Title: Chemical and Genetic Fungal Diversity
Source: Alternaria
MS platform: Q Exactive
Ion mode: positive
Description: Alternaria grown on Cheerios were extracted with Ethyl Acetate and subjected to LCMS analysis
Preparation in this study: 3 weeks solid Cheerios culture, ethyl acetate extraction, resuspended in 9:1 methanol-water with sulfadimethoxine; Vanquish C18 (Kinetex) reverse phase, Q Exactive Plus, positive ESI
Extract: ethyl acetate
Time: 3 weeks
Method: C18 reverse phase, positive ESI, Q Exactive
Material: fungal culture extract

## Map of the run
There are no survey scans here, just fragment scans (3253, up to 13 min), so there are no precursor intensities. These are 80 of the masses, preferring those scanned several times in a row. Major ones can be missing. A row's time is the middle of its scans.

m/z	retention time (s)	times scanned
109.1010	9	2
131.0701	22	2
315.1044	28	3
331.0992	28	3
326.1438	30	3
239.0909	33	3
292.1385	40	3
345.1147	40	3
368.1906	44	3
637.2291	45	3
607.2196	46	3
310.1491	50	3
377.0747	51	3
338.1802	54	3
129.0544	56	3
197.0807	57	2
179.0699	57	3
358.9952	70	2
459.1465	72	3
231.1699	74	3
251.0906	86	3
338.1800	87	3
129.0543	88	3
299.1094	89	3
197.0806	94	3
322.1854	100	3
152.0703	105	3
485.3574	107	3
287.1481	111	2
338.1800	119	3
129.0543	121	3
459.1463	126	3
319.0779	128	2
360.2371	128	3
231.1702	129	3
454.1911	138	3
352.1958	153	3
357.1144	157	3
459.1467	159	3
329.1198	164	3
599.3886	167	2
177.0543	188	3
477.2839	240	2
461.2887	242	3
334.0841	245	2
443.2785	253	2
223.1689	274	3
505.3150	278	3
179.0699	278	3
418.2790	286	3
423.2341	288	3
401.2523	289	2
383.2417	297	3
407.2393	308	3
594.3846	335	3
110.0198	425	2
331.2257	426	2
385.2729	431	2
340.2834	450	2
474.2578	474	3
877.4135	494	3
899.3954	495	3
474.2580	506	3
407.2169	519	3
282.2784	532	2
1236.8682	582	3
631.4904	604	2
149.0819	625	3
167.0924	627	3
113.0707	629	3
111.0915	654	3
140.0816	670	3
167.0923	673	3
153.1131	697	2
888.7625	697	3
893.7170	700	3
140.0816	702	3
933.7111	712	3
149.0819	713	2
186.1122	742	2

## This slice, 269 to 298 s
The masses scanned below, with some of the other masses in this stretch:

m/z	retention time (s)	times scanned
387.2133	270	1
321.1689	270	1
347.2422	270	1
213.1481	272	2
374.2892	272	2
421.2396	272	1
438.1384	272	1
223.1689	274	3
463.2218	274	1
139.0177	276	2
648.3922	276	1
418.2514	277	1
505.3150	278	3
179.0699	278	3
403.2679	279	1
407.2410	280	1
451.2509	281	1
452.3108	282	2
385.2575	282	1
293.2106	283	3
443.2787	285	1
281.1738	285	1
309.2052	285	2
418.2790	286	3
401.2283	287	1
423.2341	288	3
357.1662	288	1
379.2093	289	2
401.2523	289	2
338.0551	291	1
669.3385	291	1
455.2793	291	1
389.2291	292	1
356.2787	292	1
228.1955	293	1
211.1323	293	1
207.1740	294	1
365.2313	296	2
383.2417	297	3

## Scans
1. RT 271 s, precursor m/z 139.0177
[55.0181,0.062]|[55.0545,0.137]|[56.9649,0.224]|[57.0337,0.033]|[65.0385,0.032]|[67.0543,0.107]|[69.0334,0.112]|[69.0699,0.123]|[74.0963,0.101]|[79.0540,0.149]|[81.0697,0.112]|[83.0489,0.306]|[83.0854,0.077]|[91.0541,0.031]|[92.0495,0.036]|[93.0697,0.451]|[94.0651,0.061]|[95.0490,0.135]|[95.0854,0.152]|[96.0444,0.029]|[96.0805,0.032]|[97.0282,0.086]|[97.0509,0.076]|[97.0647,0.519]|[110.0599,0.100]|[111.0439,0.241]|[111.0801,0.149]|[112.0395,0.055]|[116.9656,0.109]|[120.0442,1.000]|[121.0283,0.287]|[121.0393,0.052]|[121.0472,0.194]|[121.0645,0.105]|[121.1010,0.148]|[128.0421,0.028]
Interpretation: Probably not a sample metabolite as such: calcium adduct ion, CaC4H7N2O+. A better scan would help confirm this.

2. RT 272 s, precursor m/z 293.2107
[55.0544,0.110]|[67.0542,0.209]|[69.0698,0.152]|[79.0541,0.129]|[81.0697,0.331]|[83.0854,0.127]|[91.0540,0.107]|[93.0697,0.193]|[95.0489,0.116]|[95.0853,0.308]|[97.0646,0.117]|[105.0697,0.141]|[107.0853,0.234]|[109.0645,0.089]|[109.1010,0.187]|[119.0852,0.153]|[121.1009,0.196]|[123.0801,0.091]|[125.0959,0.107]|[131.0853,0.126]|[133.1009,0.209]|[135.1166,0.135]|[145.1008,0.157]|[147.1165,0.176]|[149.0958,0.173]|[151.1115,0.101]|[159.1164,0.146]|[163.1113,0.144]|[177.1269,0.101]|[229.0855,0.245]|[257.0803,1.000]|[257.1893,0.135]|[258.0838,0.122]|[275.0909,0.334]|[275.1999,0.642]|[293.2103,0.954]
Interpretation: Ion formula C18H29O3+; adduct and structure open.
Peak formulas, by exact mass:
55.0544 C4H7+
67.0542 C5H7+
69.0698 C5H9+
79.0541 C6H7+
81.0697 C6H9+
83.0854 C6H11+
91.0540 C7H7+
93.0697 C7H9+
95.0489 C6H7O+
95.0853 C7H11+
97.0646 C6H9O+
105.0697 C8H9+
107.0853 C8H11+
109.0645 C7H9O+
109.1010 C8H13+
119.0852 C9H11+
123.0801 C8H11O+
125.0959 C8H13O+
131.0853 C10H11+
133.1009 C10H13+
135.1166 C10H15+
145.1008 C11H13+
147.1165 C11H15+
149.0958 C10H13O+
151.1115 C10H15O+
159.1164 C12H15+
163.1113 C11H15O+
177.1269 C12H17O+
257.1893 C18H25O+ (loss of 2 H2O)
275.1999 C18H27O2+ (loss of H2O)
293.2103 C18H29O3+ precursor

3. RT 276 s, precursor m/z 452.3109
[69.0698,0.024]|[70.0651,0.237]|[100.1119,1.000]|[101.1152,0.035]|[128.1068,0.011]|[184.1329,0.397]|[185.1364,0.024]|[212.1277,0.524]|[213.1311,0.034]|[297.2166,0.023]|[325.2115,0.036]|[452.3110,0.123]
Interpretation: Likely formula C24H41N3O5 ([M+H]+, ion C24H42N3O5+). Class: Peptidomimetics.
Peak formulas, by exact mass:
70.0651 C4H8N+
100.1119 C6H14N+
184.1329 C10H18NO2+
212.1277 C11H18NO3+
452.3110 C24H42N3O5+ precursor

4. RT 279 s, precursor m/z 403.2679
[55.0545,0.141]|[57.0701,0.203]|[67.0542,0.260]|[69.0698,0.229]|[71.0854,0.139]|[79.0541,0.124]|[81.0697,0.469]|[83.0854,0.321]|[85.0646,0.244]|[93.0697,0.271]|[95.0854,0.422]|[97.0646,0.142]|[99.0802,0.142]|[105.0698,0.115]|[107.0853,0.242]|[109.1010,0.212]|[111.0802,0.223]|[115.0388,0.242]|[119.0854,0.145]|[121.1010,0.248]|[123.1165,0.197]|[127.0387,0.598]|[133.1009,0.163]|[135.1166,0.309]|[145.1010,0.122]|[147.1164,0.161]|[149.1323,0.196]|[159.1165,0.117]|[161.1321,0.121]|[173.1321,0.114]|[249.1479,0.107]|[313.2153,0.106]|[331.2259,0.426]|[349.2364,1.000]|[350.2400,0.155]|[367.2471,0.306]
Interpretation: Likely formula C21H38O7 ([M+H]+, ion C21H39O7+).
Peak formulas, by exact mass:
55.0545 C4H7+
57.0701 C4H9+
67.0542 C5H7+
69.0698 C5H9+
71.0854 C5H11+
79.0541 C6H7+
81.0697 C6H9+
83.0854 C6H11+
85.0646 C5H9O+
93.0697 C7H9+
95.0854 C7H11+
97.0646 C6H9O+
99.0802 C6H11O+
105.0698 C8H9+
107.0853 C8H11+
109.1010 C8H13+
111.0802 C7H11O+
115.0388 C5H7O3+
119.0854 C9H11+
123.1165 C9H15+
127.0387 C6H7O3+
133.1009 C10H13+
135.1166 C10H15+
145.1010 C11H13+
147.1164 C11H15+
149.1323 C11H17+
159.1165 C12H15+
161.1321 C12H17+
173.1321 C13H17+
313.2153 C21H29O2+
331.2259 C21H31O3+
349.2364 C21H33O4+ (loss of 3 H2O)
367.2471 C21H35O5+ (loss of 2 H2O)

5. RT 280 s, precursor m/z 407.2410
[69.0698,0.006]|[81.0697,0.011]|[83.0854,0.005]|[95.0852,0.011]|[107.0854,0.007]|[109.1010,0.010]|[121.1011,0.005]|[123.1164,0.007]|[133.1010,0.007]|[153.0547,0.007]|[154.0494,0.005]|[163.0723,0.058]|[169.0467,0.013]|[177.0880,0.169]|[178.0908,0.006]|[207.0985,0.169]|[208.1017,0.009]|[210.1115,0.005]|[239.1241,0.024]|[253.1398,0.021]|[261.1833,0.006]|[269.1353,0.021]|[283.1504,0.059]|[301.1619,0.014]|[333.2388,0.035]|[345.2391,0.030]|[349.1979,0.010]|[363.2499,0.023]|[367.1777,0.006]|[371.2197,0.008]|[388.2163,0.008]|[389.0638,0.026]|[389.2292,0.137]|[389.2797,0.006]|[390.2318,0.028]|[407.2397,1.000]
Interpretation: Ion formula C23H35O6+; adduct and structure open. A better scan would help confirm this.

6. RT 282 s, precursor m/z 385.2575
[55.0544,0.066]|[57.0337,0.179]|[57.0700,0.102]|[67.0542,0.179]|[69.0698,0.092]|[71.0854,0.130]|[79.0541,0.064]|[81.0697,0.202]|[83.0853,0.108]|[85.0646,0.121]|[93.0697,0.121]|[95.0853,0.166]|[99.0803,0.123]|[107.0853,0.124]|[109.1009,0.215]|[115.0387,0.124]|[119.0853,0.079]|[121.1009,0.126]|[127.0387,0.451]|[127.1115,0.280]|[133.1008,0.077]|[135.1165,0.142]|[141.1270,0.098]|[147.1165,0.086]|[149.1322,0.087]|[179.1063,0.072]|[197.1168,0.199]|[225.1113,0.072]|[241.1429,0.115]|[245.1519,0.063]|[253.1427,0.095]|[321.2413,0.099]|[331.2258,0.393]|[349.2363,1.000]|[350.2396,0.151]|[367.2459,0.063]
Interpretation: Elutes with scan 4, and together they fit one molecule, C21H38O7, as [M+H]+ there and [M+H-H2O]+ here. So this ion is probably C21H37O6+.
Peak formulas, by exact mass:
55.0544 C4H7+
57.0337 C3H5O+
57.0700 C4H9+
67.0542 C5H7+
69.0698 C5H9+
71.0854 C5H11+
79.0541 C6H7+
81.0697 C6H9+
83.0853 C6H11+
85.0646 C5H9O+
93.0697 C7H9+
95.0853 C7H11+
99.0803 C6H11O+
107.0853 C8H11+
109.1009 C8H13+
115.0387 C5H7O3+
119.0853 C9H11+
127.0387 C6H7O3+
127.1115 C8H15O+
133.1008 C10H13+
135.1165 C10H15+
141.1270 C9H17O+
147.1165 C11H15+
149.1322 C11H17+
179.1063 C11H15O2+
197.1168 C11H17O3+
225.1113 C12H17O4+
241.1429 C13H21O4+
253.1427 C14H21O4+
321.2413 C20H33O3+ (loss of CH2O2 + H2O)
331.2258 C21H31O3+ (loss of 3 H2O)
349.2363 C21H33O4+ (loss of 2 H2O)
367.2459 C21H35O5+ (loss of H2O)

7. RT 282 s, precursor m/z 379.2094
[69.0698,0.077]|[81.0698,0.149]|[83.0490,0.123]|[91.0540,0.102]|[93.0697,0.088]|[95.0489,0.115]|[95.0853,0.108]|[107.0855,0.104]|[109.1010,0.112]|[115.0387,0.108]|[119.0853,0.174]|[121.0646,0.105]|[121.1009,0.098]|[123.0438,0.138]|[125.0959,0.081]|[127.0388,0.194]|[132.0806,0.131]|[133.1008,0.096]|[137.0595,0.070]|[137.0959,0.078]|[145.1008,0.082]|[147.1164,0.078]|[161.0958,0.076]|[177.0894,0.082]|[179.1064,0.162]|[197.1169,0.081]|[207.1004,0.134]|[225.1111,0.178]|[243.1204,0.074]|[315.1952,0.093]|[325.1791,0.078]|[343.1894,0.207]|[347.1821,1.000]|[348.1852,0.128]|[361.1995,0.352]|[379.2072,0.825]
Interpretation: Neutral losses: H2O to 361.1995, 2 H2O to 343.1894. Low-mass fragments fit 147.1164 C11H15+, 145.1008 C11H13+, 137.0959 C9H13O+, 137.0595 C8H9O2+, 133.1008 C10H13+, 132.0806 C9H10N+, 127.0388 C6H7O3+, 125.0959 C8H13O+, 123.0438 C7H7O2+, 121.0646 C8H9O+, 119.0853 C9H11+, 115.0387 C5H7O3+, 109.1010 C8H13+, 107.0855 C8H11+, 95.0853 C7H11+, 95.0489 C6H7O+, 93.0697 C7H9+, 91.0540 C7H7+, 83.0490 C5H7O+, 81.0698 C6H9+, 69.0698 C5H9+.

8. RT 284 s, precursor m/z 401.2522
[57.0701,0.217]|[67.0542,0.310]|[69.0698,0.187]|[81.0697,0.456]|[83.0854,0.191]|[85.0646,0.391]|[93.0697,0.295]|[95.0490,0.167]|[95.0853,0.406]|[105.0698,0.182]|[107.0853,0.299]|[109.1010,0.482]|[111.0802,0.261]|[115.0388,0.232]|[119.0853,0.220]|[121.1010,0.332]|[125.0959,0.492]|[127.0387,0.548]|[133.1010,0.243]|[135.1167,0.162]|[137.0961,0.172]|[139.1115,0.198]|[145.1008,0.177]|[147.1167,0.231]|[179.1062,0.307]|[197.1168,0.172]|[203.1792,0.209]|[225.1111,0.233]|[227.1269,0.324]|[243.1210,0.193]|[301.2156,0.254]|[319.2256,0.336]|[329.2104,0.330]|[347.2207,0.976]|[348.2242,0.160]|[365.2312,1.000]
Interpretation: Likely formula C21H36O7 ([M+H]+, ion C21H37O7+).
Peak formulas, by exact mass:
57.0701 C4H9+
67.0542 C5H7+
69.0698 C5H9+
81.0697 C6H9+
83.0854 C6H11+
85.0646 C5H9O+
93.0697 C7H9+
95.0490 C6H7O+
95.0853 C7H11+
105.0698 C8H9+
107.0853 C8H11+
109.1010 C8H13+
111.0802 C7H11O+
115.0388 C5H7O3+
119.0853 C9H11+
125.0959 C8H13O+
127.0387 C6H7O3+
133.1010 C10H13+
135.1167 C10H15+
137.0961 C9H13O+
139.1115 C9H15O+
145.1008 C11H13+
147.1167 C11H15+
179.1062 C11H15O2+
197.1168 C11H17O3+
203.1792 C15H23+
225.1111 C12H17O4+
227.1269 C12H19O4+
301.2156 C20H29O2+
319.2256 C20H31O3+
329.2104 C21H29O3+
347.2207 C21H31O4+ (loss of 3 H2O)
365.2312 C21H33O5+ (loss of 2 H2O)

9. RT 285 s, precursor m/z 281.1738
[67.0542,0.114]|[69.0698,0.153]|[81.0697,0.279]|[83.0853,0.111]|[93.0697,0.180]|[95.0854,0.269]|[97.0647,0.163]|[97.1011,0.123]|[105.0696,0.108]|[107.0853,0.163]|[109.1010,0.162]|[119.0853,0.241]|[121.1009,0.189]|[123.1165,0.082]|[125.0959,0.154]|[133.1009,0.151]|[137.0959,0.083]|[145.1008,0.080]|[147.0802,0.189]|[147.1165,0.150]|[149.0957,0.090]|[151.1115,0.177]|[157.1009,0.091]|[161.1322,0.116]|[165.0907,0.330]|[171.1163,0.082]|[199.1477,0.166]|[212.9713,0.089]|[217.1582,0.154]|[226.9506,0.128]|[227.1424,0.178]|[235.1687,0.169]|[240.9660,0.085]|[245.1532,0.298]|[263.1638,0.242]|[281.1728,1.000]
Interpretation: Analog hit: FA 18:2;O3 | [M+H-H2O]+ | delta -30.0470 | -C2H6. Ion formula C16H25O4+. Treat the relationship as a lead only.
Peak formulas, by exact mass:
67.0542 C5H7+
69.0698 C5H9+
81.0697 C6H9+
83.0853 C6H11+
93.0697 C7H9+
95.0854 C7H11+
97.0647 C6H9O+
97.1011 C7H13+
105.0696 C8H9+
107.0853 C8H11+
109.1010 C8H13+
119.0853 C9H11+
123.1165 C9H15+
125.0959 C8H13O+
133.1009 C10H13+
137.0959 C9H13O+
145.1008 C11H13+
147.0802 C10H11O+
147.1165 C11H15+
149.0957 C10H13O+
151.1115 C10H15O+
161.1322 C12H17+
165.0907 C10H13O2+
171.1163 C13H15+
199.1477 C15H19+
227.1424 C16H19O+ (loss of 3 H2O)
235.1687 C15H23O2+ (loss of CH2O2)
245.1532 C16H21O2+ (loss of 2 H2O)
263.1638 C16H23O3+ (loss of H2O)
281.1728 C16H25O4+ precursor

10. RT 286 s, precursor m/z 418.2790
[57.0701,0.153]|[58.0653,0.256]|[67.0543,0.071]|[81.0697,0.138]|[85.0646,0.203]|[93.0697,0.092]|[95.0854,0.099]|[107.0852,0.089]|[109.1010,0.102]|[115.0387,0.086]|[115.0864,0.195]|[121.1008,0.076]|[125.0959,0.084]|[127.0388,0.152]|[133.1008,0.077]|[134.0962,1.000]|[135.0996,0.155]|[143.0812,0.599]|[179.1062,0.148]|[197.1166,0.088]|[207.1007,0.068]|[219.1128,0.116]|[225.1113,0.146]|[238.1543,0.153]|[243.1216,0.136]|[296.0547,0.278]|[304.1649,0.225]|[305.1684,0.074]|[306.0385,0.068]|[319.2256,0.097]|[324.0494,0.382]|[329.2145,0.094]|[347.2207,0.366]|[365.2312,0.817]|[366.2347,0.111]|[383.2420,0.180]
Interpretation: Comes out with scan 8, and the two masses fit one molecule, C21H36O7, as [M+H]+ there and [M+NH4]+ here. The ion is then C21H40NO7+.
Peak formulas, by exact mass:
57.0701 C4H9+
67.0543 C5H7+
81.0697 C6H9+
85.0646 C5H9O+
93.0697 C7H9+
95.0854 C7H11+
107.0852 C8H11+
109.1010 C8H13+
115.0387 C5H7O3+
125.0959 C8H13O+
127.0388 C6H7O3+
133.1008 C10H13+
179.1062 C11H15O2+
197.1166 C11H17O3+
207.1007 C12H15O3+
225.1113 C12H17O4+
243.1216 C12H19O5+
319.2256 C20H31O3+
347.2207 C21H31O4+
365.2312 C21H33O5+ (loss of 2 H2O + NH3)
383.2420 C21H35O6+ (loss of H2O + NH3)

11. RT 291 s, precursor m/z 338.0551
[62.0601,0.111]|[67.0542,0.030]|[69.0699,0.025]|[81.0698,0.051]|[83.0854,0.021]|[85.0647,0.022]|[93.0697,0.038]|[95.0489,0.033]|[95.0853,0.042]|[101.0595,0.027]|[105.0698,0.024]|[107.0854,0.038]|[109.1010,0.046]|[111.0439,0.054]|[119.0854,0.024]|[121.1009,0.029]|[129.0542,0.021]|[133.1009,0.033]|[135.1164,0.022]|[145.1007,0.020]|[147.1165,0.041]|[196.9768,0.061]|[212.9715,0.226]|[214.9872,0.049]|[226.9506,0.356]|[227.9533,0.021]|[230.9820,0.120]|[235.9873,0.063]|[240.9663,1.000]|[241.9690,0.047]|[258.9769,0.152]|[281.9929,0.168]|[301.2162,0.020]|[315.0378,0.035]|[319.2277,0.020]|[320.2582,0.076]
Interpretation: Likely inorganic or metal-containing ion.

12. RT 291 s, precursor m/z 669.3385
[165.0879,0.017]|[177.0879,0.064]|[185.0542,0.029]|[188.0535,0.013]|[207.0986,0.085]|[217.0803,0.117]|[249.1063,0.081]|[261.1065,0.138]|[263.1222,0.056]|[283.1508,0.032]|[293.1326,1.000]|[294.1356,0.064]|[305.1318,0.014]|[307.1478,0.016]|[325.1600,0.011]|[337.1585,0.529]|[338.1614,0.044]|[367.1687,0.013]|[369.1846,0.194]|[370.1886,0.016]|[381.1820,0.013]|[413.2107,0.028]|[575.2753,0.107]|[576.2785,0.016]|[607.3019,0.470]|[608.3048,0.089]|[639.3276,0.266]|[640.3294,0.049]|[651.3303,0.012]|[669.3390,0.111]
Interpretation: Tentative composition C24H46N12NaO9+.
Possible structures for C24H46N12O9 [M+Na]+ (probability):
COCN(COC)c1nc(NCOCNc2nc(N(COC)COC)nc(N(COC)COC)n2)nc(N(COC)COC)n1, p=18%
none of these, p=82%
Peak formulas, by exact mass:
217.0803 C7H10N6NaO+
249.1063 C8H14N6NaO2+
261.1065 C9H14N6NaO2+
263.1222 C9H16N6NaO2+
607.3019 C22H40N12NaO7+ (loss of C2H6O2)
639.3276 C23H44N12NaO8+ (loss of CH2O)
669.3390 C24H46N12NaO9+ precursor

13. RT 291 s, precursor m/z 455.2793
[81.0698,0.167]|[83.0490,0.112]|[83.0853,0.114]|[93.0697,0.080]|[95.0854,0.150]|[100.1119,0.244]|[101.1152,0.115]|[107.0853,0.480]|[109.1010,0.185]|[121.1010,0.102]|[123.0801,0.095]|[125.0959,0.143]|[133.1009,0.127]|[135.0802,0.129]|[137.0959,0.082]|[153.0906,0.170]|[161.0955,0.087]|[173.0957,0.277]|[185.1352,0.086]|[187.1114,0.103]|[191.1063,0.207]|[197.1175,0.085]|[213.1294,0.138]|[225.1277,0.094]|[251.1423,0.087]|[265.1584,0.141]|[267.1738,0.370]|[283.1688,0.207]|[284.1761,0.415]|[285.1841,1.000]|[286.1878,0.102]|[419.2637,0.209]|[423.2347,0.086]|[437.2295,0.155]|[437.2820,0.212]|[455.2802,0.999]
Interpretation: Ion formula C28H39O5+; adduct and structure open. A better scan would help confirm this.
Peak formulas, by exact mass:
81.0698 C6H9+
83.0490 C5H7O+
83.0853 C6H11+
93.0697 C7H9+
95.0854 C7H11+
107.0853 C8H11+
109.1010 C8H13+
123.0801 C8H11O+
125.0959 C8H13O+
133.1009 C10H13+
135.0802 C9H11O+
137.0959 C9H13O+
153.0906 C9H13O2+
161.0955 C11H13O+
173.0957 C12H13O+
187.1114 C13H15O+
191.1063 C12H15O2+
197.1175 C11H17O3+
225.1277 C16H17O+
251.1423 C18H19O+
265.1584 C19H21O+
267.1738 C19H23O+
283.1688 C19H23O2+
284.1761 C19H24O2+•
285.1841 C19H25O2+
455.2802 C28H39O5+ precursor

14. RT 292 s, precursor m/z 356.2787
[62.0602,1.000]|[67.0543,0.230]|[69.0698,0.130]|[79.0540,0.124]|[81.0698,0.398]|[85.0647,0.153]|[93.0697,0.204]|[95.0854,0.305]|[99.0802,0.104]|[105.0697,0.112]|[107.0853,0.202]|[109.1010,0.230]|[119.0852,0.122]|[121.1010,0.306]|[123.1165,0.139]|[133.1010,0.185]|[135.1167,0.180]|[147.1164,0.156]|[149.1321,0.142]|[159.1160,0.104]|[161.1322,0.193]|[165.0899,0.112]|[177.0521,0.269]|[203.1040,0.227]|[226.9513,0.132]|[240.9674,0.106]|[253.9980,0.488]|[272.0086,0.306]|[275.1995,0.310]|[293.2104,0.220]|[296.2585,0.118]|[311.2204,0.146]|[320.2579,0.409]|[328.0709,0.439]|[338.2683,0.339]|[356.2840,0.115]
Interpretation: Likely formula C20H37NO4 ([M+H]+, ion C20H38NO4+).
Peak formulas, by exact mass:
62.0602 C2H8NO+
67.0543 C5H7+
69.0698 C5H9+
79.0540 C6H7+
81.0698 C6H9+
85.0647 C5H9O+
93.0697 C7H9+
95.0854 C7H11+
99.0802 C6H11O+
105.0697 C8H9+
107.0853 C8H11+
109.1010 C8H13+
119.0852 C9H11+
123.1165 C9H15+
133.1010 C10H13+
135.1167 C10H15+
147.1164 C11H15+
149.1321 C11H17+
159.1160 C12H15+
161.1322 C12H17+
165.0899 C10H13O2+
275.1995 C18H27O2+
293.2104 C18H29O3+
296.2585 C18H34NO2+ (loss of C2H4O2)
311.2204 C18H31O4+ (loss of C2H7N)
320.2579 C20H34NO2+ (loss of 2 H2O)
338.2683 C20H36NO3+ (loss of H2O)

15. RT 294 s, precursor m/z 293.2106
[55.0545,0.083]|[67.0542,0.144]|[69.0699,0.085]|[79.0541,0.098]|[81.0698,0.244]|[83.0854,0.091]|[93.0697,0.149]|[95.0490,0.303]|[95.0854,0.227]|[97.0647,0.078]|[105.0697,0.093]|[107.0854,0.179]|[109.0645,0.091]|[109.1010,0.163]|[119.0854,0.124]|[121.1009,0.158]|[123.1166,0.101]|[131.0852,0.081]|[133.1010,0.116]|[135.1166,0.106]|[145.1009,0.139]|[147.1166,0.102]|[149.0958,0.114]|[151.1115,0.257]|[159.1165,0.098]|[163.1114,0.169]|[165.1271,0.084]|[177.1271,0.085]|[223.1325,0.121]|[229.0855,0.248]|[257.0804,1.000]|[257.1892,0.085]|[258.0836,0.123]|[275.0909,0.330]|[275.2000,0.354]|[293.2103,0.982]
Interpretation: Ion formula C18H29O3+; adduct and structure open.
Peak formulas, by exact mass:
55.0545 C4H7+
67.0542 C5H7+
69.0699 C5H9+
79.0541 C6H7+
81.0698 C6H9+
83.0854 C6H11+
93.0697 C7H9+
95.0490 C6H7O+
95.0854 C7H11+
97.0647 C6H9O+
105.0697 C8H9+
107.0854 C8H11+
109.0645 C7H9O+
109.1010 C8H13+
119.0854 C9H11+
123.1166 C9H15+
131.0852 C10H11+
133.1010 C10H13+
135.1166 C10H15+
145.1009 C11H13+
147.1166 C11H15+
149.0958 C10H13O+
151.1115 C10H15O+
159.1165 C12H15+
163.1114 C11H15O+
165.1271 C11H17O+
177.1271 C12H17O+
223.1325 C13H19O3+ (loss of C5H10)
257.1892 C18H25O+ (loss of 2 H2O)
275.2000 C18H27O2+ (loss of H2O)
293.2103 C18H29O3+ precursor

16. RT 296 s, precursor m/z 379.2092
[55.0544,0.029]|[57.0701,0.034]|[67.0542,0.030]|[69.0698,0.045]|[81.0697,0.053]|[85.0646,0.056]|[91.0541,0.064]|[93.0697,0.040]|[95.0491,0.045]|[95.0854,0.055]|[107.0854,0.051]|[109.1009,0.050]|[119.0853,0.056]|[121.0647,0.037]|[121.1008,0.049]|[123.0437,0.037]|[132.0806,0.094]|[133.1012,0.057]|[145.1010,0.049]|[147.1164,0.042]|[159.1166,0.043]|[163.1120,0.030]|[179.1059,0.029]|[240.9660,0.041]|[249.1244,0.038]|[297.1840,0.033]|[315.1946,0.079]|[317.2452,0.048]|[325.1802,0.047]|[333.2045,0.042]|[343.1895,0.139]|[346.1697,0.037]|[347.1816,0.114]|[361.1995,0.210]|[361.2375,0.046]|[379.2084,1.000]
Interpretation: Tentative composition C21H31O6+. A better scan would help confirm this.
Peak formulas, by exact mass:
55.0544 C4H7+
57.0701 C4H9+
67.0542 C5H7+
69.0698 C5H9+
81.0697 C6H9+
85.0646 C5H9O+
91.0541 C7H7+
93.0697 C7H9+
95.0491 C6H7O+
95.0854 C7H11+
107.0854 C8H11+
109.1009 C8H13+
119.0853 C9H11+
121.0647 C8H9O+
123.0437 C7H7O2+
133.1012 C10H13+
145.1010 C11H13+
147.1164 C11H15+
159.1166 C12H15+
163.1120 C11H15O+
179.1059 C11H15O2+
297.1840 C20H25O2+
315.1946 C20H27O3+ (loss of CH2O2 + H2O)
325.1802 C21H25O3+ (loss of 3 H2O)
333.2045 C20H29O4+ (loss of CH2O2)
343.1895 C21H27O4+ (loss of 2 H2O)
361.1995 C21H29O5+ (loss of H2O)
379.2084 C21H31O6+ precursor

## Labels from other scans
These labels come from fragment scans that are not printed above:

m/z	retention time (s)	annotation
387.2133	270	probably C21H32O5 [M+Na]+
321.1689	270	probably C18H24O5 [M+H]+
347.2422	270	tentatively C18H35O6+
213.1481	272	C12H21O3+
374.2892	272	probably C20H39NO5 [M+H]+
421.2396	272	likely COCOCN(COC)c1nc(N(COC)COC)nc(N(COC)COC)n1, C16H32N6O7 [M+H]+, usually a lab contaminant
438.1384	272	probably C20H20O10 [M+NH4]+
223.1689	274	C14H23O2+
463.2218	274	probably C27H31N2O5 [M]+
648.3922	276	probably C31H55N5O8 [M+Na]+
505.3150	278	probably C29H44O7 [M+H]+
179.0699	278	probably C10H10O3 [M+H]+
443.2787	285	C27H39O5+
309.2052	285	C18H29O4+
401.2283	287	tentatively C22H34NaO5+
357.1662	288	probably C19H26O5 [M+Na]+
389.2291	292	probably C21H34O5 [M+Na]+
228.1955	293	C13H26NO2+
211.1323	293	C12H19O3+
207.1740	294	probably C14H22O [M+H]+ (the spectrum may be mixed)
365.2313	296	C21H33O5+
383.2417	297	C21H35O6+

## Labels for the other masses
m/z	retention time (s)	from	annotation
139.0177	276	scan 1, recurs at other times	probably a calcium adduct ion (perhaps background, or a peak's tail)
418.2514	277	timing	probably [M+2Na-H]+ of the molecule that gives 374.2892 (C20H39NO5)
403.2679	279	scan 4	probably C21H38O7 [M+H]+
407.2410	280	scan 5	probably C23H35O6+
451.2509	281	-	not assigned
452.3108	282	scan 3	probably C24H41N3O5 [M+H]+
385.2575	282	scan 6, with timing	probably [M+H-H2O]+ of the molecule that gives 403.2679 (C21H38O7)
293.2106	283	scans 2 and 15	C18H29O3+
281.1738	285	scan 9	C16H25O4+
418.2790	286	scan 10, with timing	probably [M+NH4]+ of the molecule that gives 401.2523 (C21H36O7)
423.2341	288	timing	probably [M+Na]+ of the molecule that gives 401.2523 (C21H36O7)
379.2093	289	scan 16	tentatively C21H31O6+
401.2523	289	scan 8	probably C21H36O7 [M+H]+
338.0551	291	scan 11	probably an inorganic or metal-containing ion
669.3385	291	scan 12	tentatively C24H46N12NaO9+
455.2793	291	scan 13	probably C28H39O5+
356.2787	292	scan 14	probably C20H37NO4 [M+H]+

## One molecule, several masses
- At 272 s, 2 masses probably come from one molecule, C20H39NO5: 374.2892 [M+H]+ and 418.2514 [M+2Na-H]+.
- At 279 s, 2 masses probably come from one molecule, C21H38O7: 403.2679 [M+H]+ and 385.2575 [M+H-H2O]+.
- At 289 s, 3 masses probably come from one molecule, C21H36O7: 401.2523 [M+H]+, 423.2341 [M+Na]+ and 418.2790 [M+NH4]+.